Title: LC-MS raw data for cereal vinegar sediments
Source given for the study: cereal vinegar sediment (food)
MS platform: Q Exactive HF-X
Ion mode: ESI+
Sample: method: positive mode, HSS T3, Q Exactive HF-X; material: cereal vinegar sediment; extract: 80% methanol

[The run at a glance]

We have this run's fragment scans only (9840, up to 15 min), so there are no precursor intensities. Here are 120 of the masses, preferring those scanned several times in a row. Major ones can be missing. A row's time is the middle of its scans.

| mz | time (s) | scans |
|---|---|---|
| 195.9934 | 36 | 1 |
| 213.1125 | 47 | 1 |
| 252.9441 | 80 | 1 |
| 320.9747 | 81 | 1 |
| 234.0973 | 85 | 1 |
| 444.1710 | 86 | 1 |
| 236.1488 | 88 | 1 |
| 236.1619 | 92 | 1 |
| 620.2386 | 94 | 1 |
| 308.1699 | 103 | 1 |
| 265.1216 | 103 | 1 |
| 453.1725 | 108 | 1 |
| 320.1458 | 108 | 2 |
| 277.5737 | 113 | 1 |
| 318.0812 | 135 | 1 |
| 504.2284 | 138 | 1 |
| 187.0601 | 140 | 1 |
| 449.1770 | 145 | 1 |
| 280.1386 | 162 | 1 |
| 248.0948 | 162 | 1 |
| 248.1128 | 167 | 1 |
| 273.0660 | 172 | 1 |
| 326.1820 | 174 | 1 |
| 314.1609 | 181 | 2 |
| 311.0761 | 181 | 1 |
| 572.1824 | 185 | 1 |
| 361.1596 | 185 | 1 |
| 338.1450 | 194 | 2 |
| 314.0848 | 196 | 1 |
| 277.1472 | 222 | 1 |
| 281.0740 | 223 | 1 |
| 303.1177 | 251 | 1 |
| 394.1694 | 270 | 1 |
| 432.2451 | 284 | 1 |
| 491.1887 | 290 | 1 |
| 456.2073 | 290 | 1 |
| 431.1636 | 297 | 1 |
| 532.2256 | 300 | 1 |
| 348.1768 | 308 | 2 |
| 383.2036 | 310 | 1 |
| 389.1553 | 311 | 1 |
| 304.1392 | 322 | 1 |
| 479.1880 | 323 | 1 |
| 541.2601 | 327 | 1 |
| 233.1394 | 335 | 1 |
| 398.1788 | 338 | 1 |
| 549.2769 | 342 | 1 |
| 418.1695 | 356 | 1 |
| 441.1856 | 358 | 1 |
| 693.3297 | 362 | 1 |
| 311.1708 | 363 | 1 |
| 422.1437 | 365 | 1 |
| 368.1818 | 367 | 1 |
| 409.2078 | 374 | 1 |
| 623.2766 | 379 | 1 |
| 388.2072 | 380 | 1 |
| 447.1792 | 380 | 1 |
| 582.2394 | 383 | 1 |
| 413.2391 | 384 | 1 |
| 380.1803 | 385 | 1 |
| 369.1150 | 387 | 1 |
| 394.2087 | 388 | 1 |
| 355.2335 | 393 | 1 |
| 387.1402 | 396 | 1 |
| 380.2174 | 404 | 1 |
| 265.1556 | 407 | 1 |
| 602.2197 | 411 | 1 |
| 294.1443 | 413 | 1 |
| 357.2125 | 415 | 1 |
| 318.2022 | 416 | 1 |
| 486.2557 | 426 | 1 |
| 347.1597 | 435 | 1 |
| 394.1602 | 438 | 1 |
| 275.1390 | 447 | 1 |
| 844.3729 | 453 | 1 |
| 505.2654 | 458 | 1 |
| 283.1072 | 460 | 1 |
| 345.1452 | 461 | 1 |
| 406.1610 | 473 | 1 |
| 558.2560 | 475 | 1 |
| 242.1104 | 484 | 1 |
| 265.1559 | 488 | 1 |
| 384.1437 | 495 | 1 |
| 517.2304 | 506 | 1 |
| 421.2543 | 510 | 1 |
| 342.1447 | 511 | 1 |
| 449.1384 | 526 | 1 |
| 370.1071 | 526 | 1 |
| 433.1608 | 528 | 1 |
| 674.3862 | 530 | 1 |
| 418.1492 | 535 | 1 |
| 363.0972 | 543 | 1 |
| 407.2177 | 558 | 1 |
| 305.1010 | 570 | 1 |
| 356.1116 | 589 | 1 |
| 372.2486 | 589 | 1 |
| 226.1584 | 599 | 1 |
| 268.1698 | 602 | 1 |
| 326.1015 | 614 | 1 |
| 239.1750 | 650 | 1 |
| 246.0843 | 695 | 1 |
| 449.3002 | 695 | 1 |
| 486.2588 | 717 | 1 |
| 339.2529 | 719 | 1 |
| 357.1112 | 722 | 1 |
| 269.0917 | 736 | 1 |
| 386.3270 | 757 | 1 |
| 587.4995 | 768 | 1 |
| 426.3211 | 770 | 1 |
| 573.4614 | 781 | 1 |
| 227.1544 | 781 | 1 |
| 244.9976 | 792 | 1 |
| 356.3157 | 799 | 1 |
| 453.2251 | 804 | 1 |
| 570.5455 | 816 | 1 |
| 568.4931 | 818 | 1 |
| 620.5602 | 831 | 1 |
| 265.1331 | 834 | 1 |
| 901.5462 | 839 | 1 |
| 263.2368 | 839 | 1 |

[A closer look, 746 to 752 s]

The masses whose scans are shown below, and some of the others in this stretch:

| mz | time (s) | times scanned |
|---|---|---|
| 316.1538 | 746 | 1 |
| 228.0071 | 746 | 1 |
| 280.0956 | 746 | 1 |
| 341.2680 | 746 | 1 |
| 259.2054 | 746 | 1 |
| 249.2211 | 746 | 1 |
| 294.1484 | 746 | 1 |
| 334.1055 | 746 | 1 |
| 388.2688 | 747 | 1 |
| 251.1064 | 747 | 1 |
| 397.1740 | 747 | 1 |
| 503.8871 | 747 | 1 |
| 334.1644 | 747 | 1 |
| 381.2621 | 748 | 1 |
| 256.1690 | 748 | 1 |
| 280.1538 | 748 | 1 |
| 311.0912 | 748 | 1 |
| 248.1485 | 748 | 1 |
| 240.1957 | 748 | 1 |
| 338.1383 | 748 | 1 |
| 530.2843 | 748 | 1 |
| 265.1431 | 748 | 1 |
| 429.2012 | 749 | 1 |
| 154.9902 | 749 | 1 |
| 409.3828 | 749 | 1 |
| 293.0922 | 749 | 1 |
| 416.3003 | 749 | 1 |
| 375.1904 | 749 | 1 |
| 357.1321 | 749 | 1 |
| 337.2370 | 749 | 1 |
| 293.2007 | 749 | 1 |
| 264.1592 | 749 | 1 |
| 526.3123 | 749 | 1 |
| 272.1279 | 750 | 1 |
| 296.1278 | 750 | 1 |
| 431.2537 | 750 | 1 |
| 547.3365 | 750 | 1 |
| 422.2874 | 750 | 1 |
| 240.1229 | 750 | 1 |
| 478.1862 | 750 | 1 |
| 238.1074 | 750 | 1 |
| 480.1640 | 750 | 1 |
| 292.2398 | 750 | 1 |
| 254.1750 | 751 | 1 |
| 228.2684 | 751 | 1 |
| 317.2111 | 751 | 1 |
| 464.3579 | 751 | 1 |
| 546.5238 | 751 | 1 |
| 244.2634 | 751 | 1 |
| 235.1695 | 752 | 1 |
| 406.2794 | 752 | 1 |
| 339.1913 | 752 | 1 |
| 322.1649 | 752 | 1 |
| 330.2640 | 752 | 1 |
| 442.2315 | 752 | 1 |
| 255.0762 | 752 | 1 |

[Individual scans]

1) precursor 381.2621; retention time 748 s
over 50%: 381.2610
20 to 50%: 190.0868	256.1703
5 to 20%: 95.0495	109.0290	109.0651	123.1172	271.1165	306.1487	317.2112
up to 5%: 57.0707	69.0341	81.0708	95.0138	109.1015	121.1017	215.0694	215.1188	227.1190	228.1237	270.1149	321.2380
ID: Small ions: 123.1172 C9H15+, 121.1017 C9H13+, 109.1015 C8H13+, 109.0651 C7H9O+, 109.0290 C6H5O2+, 95.0495 C6H7O+, 69.0341 C4H5O+.

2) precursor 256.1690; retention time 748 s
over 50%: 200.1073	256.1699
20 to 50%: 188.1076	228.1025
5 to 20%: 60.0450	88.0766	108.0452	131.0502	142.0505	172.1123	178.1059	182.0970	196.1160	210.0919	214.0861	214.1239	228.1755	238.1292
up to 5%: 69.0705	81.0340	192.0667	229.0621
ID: Tentative composition C17H22NO+.
Peak formulas, by exact mass:
m/z 60.0450 C2H6NO+ (C15H16 lost)
m/z 69.0705 C5H9+ (C12H13NO lost)
m/z 81.0340 C5H5O+ (C12H17N lost)
m/z 88.0766 C4H10NO+ (C13H12 lost)
m/z 108.0452 C6H6NO+ (C11H16 lost)
m/z 131.0502 C9H7O+ (C8H15N lost)
m/z 172.1123 C12H14N+ (C5H8O lost)
m/z 182.0970 C13H12N+ (C4H10O lost)
m/z 188.1076 C12H14NO+ (C5H8 lost)
m/z 200.1073 C13H14NO+ (C4H8 lost)
m/z 214.1239 C14H16NO+ (C3H6 lost)
m/z 228.1755 C16H22N+ (CO lost)
m/z 256.1699 precursor

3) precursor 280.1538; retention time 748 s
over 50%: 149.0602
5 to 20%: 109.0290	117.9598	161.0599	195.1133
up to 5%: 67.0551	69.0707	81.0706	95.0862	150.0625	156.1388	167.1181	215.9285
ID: Composition C15H22NO4+; not identified further.
Peak formulas, by exact mass:
m/z 67.0551 C5H7+
m/z 81.0706 C6H9+ (C9H13NO4 lost)
m/z 109.0290 C6H5O2+ (C9H17NO2 lost)
m/z 149.0602 C9H9O2+ (C6H13NO2 lost)
m/z 161.0599 C10H9O2+ (C5H13NO2 lost)

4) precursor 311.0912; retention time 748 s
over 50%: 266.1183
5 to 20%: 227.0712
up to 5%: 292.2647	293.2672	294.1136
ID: Tentative composition C18H15O5+. This spectrum alone may not be enough to confirm it. Some main peaks are unassigned, so the spectrum may be mixed.

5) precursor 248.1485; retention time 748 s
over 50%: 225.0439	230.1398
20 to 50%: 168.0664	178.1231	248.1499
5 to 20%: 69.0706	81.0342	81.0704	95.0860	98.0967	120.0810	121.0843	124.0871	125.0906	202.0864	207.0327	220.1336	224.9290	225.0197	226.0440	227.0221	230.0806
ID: Likely siloxane background ion.

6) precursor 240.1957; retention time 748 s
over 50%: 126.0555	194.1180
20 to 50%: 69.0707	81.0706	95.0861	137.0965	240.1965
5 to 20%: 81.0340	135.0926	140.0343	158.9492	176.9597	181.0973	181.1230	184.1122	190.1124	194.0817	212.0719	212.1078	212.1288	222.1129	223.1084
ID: Tentative composition C14H26NO2+.

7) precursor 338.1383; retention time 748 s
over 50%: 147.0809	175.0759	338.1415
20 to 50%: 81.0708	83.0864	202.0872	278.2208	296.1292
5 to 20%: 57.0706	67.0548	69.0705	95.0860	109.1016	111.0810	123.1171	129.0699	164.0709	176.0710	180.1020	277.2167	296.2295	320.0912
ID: Neutral losses: C2H2O to 296.1292. Small ions: 129.0699 C10H9+, 123.1171 C9H15+, 111.0810 C7H11O+, 109.1016 C8H13+, 95.0860 C7H11+, 83.0864 C6H11+, 81.0708 C6H9+, 69.0705 C5H9+, 67.0548 C5H7+, 57.0706 C4H9+.

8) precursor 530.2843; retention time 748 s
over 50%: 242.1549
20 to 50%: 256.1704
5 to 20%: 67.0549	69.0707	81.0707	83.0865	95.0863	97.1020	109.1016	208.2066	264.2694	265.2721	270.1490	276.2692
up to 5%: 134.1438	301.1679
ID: Small ions: 109.1016 C8H13+, 97.1020 C7H13+, 95.0863 C7H11+, 81.0707 C6H9+, 69.0707 C5H9+, 67.0549 C5H7+.

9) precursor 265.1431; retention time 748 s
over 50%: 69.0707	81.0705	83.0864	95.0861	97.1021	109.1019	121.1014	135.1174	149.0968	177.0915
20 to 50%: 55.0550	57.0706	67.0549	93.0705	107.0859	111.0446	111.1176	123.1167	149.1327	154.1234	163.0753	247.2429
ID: Small ions: 154.1234 C9H16NO+, 149.1327 C11H17+, 149.0968 C10H13O+, 135.1174 C10H15+, 121.1014 C9H13+, 111.1176 C8H15+, 111.0446 C6H7O2+, 109.1019 C8H13+, 107.0859 C8H11+, 97.1021 C7H13+, 95.0861 C7H11+, 93.0705 C7H9+, 83.0864 C6H11+, 81.0705 C6H9+, 69.0707 C5H9+, 67.0549 C5H7+, 57.0706 C4H9+, 55.0550 C4H7+.

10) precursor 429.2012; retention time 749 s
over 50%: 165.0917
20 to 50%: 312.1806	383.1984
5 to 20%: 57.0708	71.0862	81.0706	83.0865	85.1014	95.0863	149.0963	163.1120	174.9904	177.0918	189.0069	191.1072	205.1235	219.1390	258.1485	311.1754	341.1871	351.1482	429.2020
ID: Tentative composition C23H29N2O6+.
Peak formulas, by exact mass:
m/z 57.0708 C4H9+
m/z 71.0862 C5H11+
m/z 81.0706 C6H9+
m/z 83.0865 C6H11+
m/z 85.1014 C6H13+
m/z 95.0863 C7H11+
m/z 149.0963 C10H13O+
m/z 163.1120 C11H15O+
m/z 165.0917 C10H13O2+
m/z 177.0918 C11H13O2+
m/z 191.1072 C12H15O2+
m/z 205.1235 C13H17O2+
m/z 219.1390 C14H19O2+
m/z 341.1871 C20H25N2O3+ (C3H4O3 lost)
m/z 351.1482 C21H21NO4+•
m/z 383.1984 C22H27N2O4+ (CH2O2 lost)
m/z 429.2020 precursor

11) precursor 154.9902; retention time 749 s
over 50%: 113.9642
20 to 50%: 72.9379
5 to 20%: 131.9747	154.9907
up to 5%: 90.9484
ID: Likely inorganic or metal-containing ion.

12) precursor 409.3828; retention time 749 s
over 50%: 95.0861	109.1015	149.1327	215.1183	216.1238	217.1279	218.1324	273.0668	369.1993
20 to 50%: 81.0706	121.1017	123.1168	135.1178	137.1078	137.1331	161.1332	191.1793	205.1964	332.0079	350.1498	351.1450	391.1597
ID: Small ions: 161.1332 C12H17+, 149.1327 C11H17+, 137.1331 C10H17+, 137.1078 C8H13N2+, 135.1178 C10H15+, 121.1017 C9H13+, 109.1015 C8H13+, 95.0861 C7H11+, 81.0706 C6H9+.

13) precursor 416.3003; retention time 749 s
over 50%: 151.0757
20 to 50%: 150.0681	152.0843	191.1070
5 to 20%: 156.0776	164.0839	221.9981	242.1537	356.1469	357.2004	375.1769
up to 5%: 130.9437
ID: Ranked ion formulas (unconfirmed): C22H42NO6+ 0.56. Top candidate: [M+H]+ of C22H41NO6. Assuming C22H42NO6+: fragment formulas: 191.1070 C12H15O2+, 151.0757 C9H11O2+.

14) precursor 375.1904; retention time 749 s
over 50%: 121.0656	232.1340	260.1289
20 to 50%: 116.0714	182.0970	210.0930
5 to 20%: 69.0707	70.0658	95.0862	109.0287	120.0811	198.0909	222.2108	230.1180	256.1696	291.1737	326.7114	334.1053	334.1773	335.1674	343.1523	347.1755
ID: Ranked ion formulas (unconfirmed): C20H27N2O5+ 0.13. Small ions: 121.0656 C8H9O+, 120.0811 C8H10N+, 116.0714 C5H10NO2+, 109.0287 C6H5O2+, 95.0862 C7H11+, 70.0658 C4H8N+, 69.0707 C5H9+.

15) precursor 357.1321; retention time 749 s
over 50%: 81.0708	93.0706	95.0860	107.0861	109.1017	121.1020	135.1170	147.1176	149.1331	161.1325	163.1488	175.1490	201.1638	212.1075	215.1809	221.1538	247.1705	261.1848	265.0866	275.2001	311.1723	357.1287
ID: Small ions: 163.1488 C12H19+, 149.1331 C11H17+, 147.1176 C11H15+, 135.1170 C10H15+, 121.1020 C9H13+, 109.1017 C8H13+, 107.0861 C8H11+, 95.0860 C7H11+, 93.0706 C7H9+, 81.0708 C6H9+.

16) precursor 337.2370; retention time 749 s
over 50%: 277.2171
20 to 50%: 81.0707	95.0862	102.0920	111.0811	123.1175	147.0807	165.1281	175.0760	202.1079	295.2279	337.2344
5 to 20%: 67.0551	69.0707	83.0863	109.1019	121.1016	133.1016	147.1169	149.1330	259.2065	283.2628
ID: Composition C20H33O4+; not identified further.
Peak formulas, by exact mass:
m/z 67.0551 C5H7+
m/z 69.0707 C5H9+
m/z 81.0707 C6H9+
m/z 83.0863 C6H11+
m/z 95.0862 C7H11+
m/z 109.1019 C8H13+
m/z 111.0811 C7H11O+
m/z 121.1016 C9H13+
m/z 123.1175 C9H15+
m/z 133.1016 C10H13+
m/z 147.0807 C10H11O+ (C10H22O3 lost)
m/z 147.1169 C11H15+ (C9H18O4 lost)
m/z 149.1330 C11H17+ (C9H16O4 lost)
m/z 165.1281 C11H17O+ (C9H16O3 lost)
m/z 175.0760 C11H11O2+
m/z 259.2065 C18H27O+ (C2H6O3 lost)
m/z 277.2171 C18H29O2+ (C2H4O2 lost)
m/z 295.2279 C18H31O3+ (C2H2O lost)

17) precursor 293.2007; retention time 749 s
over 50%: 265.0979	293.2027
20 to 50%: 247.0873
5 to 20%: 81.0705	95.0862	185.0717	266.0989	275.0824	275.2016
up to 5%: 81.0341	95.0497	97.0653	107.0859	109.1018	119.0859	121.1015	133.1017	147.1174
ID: Small ions: 95.0862 C7H11+, 81.0705 C6H9+.

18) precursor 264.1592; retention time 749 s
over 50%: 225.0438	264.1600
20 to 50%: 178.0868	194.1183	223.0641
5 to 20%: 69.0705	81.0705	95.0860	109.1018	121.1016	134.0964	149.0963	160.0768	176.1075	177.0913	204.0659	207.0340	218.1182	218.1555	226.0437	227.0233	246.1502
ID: Composition C15H22NO3+; not identified further. This scan alone may not settle the call.

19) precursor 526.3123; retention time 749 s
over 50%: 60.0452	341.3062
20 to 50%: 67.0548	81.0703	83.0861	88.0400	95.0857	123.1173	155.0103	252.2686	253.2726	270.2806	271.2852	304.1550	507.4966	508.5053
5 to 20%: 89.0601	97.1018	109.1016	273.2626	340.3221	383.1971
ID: Tentatively the lipid LPS 18:0 (C24H48NO9P, [M+H]+). This scan alone may not settle the call.
Peak formulas, by exact mass:
m/z 60.0452 C2H6NO+
m/z 67.0548 C5H7+
m/z 81.0703 C6H9+
m/z 83.0861 C6H11+
m/z 88.0400 C3H6NO2+
m/z 89.0601 C4H9O2+
m/z 95.0857 C7H11+
m/z 97.1018 C7H13+
m/z 109.1016 C8H13+
m/z 123.1173 C9H15+
m/z 155.0103 C3H8O5P+
m/z 270.2806 C17H36NO+
m/z 340.3221 C21H42NO2+ (C3H7O7P lost)
m/z 341.3062 C21H41O3+ (C3H8NO6P lost)

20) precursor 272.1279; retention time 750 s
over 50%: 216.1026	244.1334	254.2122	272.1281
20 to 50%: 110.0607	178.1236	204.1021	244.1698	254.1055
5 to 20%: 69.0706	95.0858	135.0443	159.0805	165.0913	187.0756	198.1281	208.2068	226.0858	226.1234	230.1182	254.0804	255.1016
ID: Ion C16H18NO3+, likely [M+H]+ of C16H17NO3; structure open. This scan alone may not settle the call.
Peak formulas, by exact mass:
m/z 69.0706 C5H9+
m/z 95.0858 C7H11+ (C9H7NO3 lost)
m/z 110.0607 C6H8NO+ (C10H10O2 lost)
m/z 135.0443 C8H7O2+ (C8H11NO lost)
m/z 159.0805 C11H11O+ (C5H7NO2 lost)
m/z 165.0913 C10H13O2+ (C6H5NO lost)
m/z 187.0756 C12H11O2+ (C4H7NO lost)
m/z 198.1281 C14H16N+ (C2H2O3 lost)
m/z 204.1021 C12H14NO2+ (C4H4O lost)
m/z 216.1026 C13H14NO2+ (C3H4O lost)
m/z 226.1234 C15H16NO+ (CH2O2 lost)
m/z 230.1182 C14H16NO2+ (C2H2O lost)
m/z 244.1334 C15H18NO2+ (CO lost)
m/z 272.1281 precursor

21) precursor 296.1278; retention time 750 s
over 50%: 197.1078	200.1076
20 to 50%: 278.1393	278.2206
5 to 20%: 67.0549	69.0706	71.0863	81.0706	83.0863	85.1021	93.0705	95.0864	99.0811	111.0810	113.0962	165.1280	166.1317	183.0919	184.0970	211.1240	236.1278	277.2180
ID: Composition C18H18NO3+; not identified further. Another ion of the same compound would help confirm this.

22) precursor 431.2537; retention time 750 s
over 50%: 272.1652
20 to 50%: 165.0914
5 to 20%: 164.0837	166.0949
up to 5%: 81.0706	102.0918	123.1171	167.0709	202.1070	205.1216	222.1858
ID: Ranked ion formulas (unconfirmed): C24H35N2O5+ 0.66. Top candidate: [M+H]+ of C24H34N2O5. Assuming C24H35N2O5+: fragment formulas: 272.1652 C17H22NO2+, 222.1858 C14H24NO+, 167.0709 C9H11O3+, 165.0914 C10H13O2+.

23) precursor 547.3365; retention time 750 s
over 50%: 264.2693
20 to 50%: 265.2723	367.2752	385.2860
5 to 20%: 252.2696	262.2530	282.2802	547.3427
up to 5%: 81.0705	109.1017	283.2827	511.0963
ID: Neutral losses: C6H10O5 to 385.2860, C6H12O6 to 367.2752.

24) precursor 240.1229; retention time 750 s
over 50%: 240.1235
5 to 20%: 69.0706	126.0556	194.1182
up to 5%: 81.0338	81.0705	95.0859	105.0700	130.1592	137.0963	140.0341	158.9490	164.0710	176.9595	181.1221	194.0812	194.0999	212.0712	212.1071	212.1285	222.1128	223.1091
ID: Ion C12H18NO4+, likely [M+H]+ of C12H17NO4; structure open.
Peak formulas, by exact mass:
m/z 69.0706 C5H9+ (C7H9NO4 lost)
m/z 81.0338 C5H5O+ (C7H13NO3 lost)
m/z 81.0705 C6H9+ (C6H9NO4 lost)
m/z 95.0859 C7H11+ (C5H7NO4 lost)
m/z 105.0700 C8H9+ (C4H9NO4 lost)
m/z 126.0556 C6H8NO2+ (C6H10O2 lost)
m/z 137.0963 C9H13O+ (C3H5NO3 lost)
m/z 140.0341 C6H6NO3+ (C6H12O lost)
m/z 164.0710 C9H10NO2+ (C3H8O2 lost)
m/z 194.0812 C10H12NO3+ (C2H6O lost)
m/z 194.1182 C11H16NO2+ (CH2O2 lost)
m/z 212.1285 C11H18NO3+ (CO lost)
m/z 222.1128 C12H16NO3+ (H2O lost)
m/z 240.1235 precursor

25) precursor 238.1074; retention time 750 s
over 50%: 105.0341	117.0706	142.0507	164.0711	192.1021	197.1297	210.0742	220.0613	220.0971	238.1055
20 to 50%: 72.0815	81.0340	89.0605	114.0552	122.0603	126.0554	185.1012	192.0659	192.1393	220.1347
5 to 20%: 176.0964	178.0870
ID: Tentative composition C12H16NO4+.
Peak formulas, by exact mass:
m/z 72.0815 C4H10N+ (C8H6O4 lost)
m/z 81.0340 C5H5O+ (C7H11NO3 lost)
m/z 89.0605 C4H9O2+ (C8H7NO2 lost)
m/z 105.0341 C7H5O+ (C5H11NO3 lost)
m/z 114.0552 C5H8NO2+ (C7H8O2 lost)
m/z 117.0706 C9H9+ (C3H7NO4 lost)
m/z 122.0603 C7H8NO+ (C5H8O3 lost)
m/z 126.0554 C6H8NO2+ (C6H8O2 lost)
m/z 142.0507 C6H8NO3+ (C6H8O lost)
m/z 164.0711 C9H10NO2+ (C3H6O2 lost)
m/z 178.0870 C10H12NO2+ (C2H4O2 lost)
m/z 192.0659 C10H10NO3+ (C2H6O lost)
m/z 192.1021 C11H14NO2+ (CH2O2 lost)
m/z 220.0971 C12H14NO3+ (H2O lost)

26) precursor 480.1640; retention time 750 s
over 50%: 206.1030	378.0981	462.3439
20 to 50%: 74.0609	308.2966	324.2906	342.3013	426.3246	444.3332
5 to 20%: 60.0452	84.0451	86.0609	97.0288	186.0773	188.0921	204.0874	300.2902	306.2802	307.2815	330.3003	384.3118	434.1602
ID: Neutral losses: CH2O2 to 434.1602. Small ions: 97.0288 C5H5O2+, 86.0609 C4H8NO+, 84.0451 C4H6NO+, 74.0609 C3H8NO+.

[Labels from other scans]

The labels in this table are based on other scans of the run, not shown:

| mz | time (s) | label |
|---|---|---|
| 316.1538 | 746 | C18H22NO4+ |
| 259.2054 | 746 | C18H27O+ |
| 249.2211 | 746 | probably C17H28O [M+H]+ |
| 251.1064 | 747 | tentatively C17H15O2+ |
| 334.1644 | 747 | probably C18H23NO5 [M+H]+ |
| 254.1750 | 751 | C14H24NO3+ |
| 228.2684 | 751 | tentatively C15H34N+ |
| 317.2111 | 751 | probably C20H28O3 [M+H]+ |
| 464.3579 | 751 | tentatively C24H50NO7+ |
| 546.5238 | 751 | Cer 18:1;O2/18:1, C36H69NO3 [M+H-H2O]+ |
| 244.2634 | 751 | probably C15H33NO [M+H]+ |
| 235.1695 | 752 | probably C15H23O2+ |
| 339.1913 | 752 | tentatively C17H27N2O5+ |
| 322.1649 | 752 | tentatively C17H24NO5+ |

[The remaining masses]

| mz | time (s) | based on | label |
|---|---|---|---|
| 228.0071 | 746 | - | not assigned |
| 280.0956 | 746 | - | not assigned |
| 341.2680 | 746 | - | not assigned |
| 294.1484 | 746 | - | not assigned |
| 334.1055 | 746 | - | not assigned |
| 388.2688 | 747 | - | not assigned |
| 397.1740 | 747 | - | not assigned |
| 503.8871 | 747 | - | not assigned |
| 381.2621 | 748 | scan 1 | not assigned |
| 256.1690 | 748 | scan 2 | tentatively C17H22NO+ |
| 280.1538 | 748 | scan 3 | C15H22NO4+ |
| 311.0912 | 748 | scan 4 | tentatively C18H15O5+ (the spectrum may be mixed) |
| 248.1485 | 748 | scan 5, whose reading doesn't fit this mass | not assigned |
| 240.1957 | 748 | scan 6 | tentatively C14H26NO2+ |
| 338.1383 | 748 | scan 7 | not assigned |
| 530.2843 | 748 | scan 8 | not assigned |
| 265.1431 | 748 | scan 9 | not assigned |
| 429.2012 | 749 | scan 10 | tentatively C23H29N2O6+ |
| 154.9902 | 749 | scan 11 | probably an inorganic or metal-containing ion |
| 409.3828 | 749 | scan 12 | not assigned |
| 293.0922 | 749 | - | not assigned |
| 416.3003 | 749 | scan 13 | not assigned |
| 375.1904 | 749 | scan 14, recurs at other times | not assigned (perhaps background, or a peak's tail) |
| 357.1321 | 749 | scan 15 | not assigned |
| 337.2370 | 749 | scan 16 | C20H33O4+ |
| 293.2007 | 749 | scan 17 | not assigned |
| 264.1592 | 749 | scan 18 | probably C15H22NO3+ |
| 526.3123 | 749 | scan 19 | tentatively LPS 18:0, C24H48NO9P [M+H]+ |
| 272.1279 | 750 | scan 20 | probably C16H17NO3 [M+H]+ |
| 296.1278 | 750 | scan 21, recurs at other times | probably C18H18NO3+ (perhaps background, or a peak's tail) |
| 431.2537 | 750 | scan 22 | not assigned |
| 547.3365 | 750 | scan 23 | not assigned |
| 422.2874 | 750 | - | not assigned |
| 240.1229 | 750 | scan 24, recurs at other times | probably C12H17NO4 [M+H]+ (perhaps background, or a peak's tail) |
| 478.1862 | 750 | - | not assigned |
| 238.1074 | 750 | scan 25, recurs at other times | tentatively C12H16NO4+ (perhaps background, or a peak's tail) |
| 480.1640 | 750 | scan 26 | not assigned |
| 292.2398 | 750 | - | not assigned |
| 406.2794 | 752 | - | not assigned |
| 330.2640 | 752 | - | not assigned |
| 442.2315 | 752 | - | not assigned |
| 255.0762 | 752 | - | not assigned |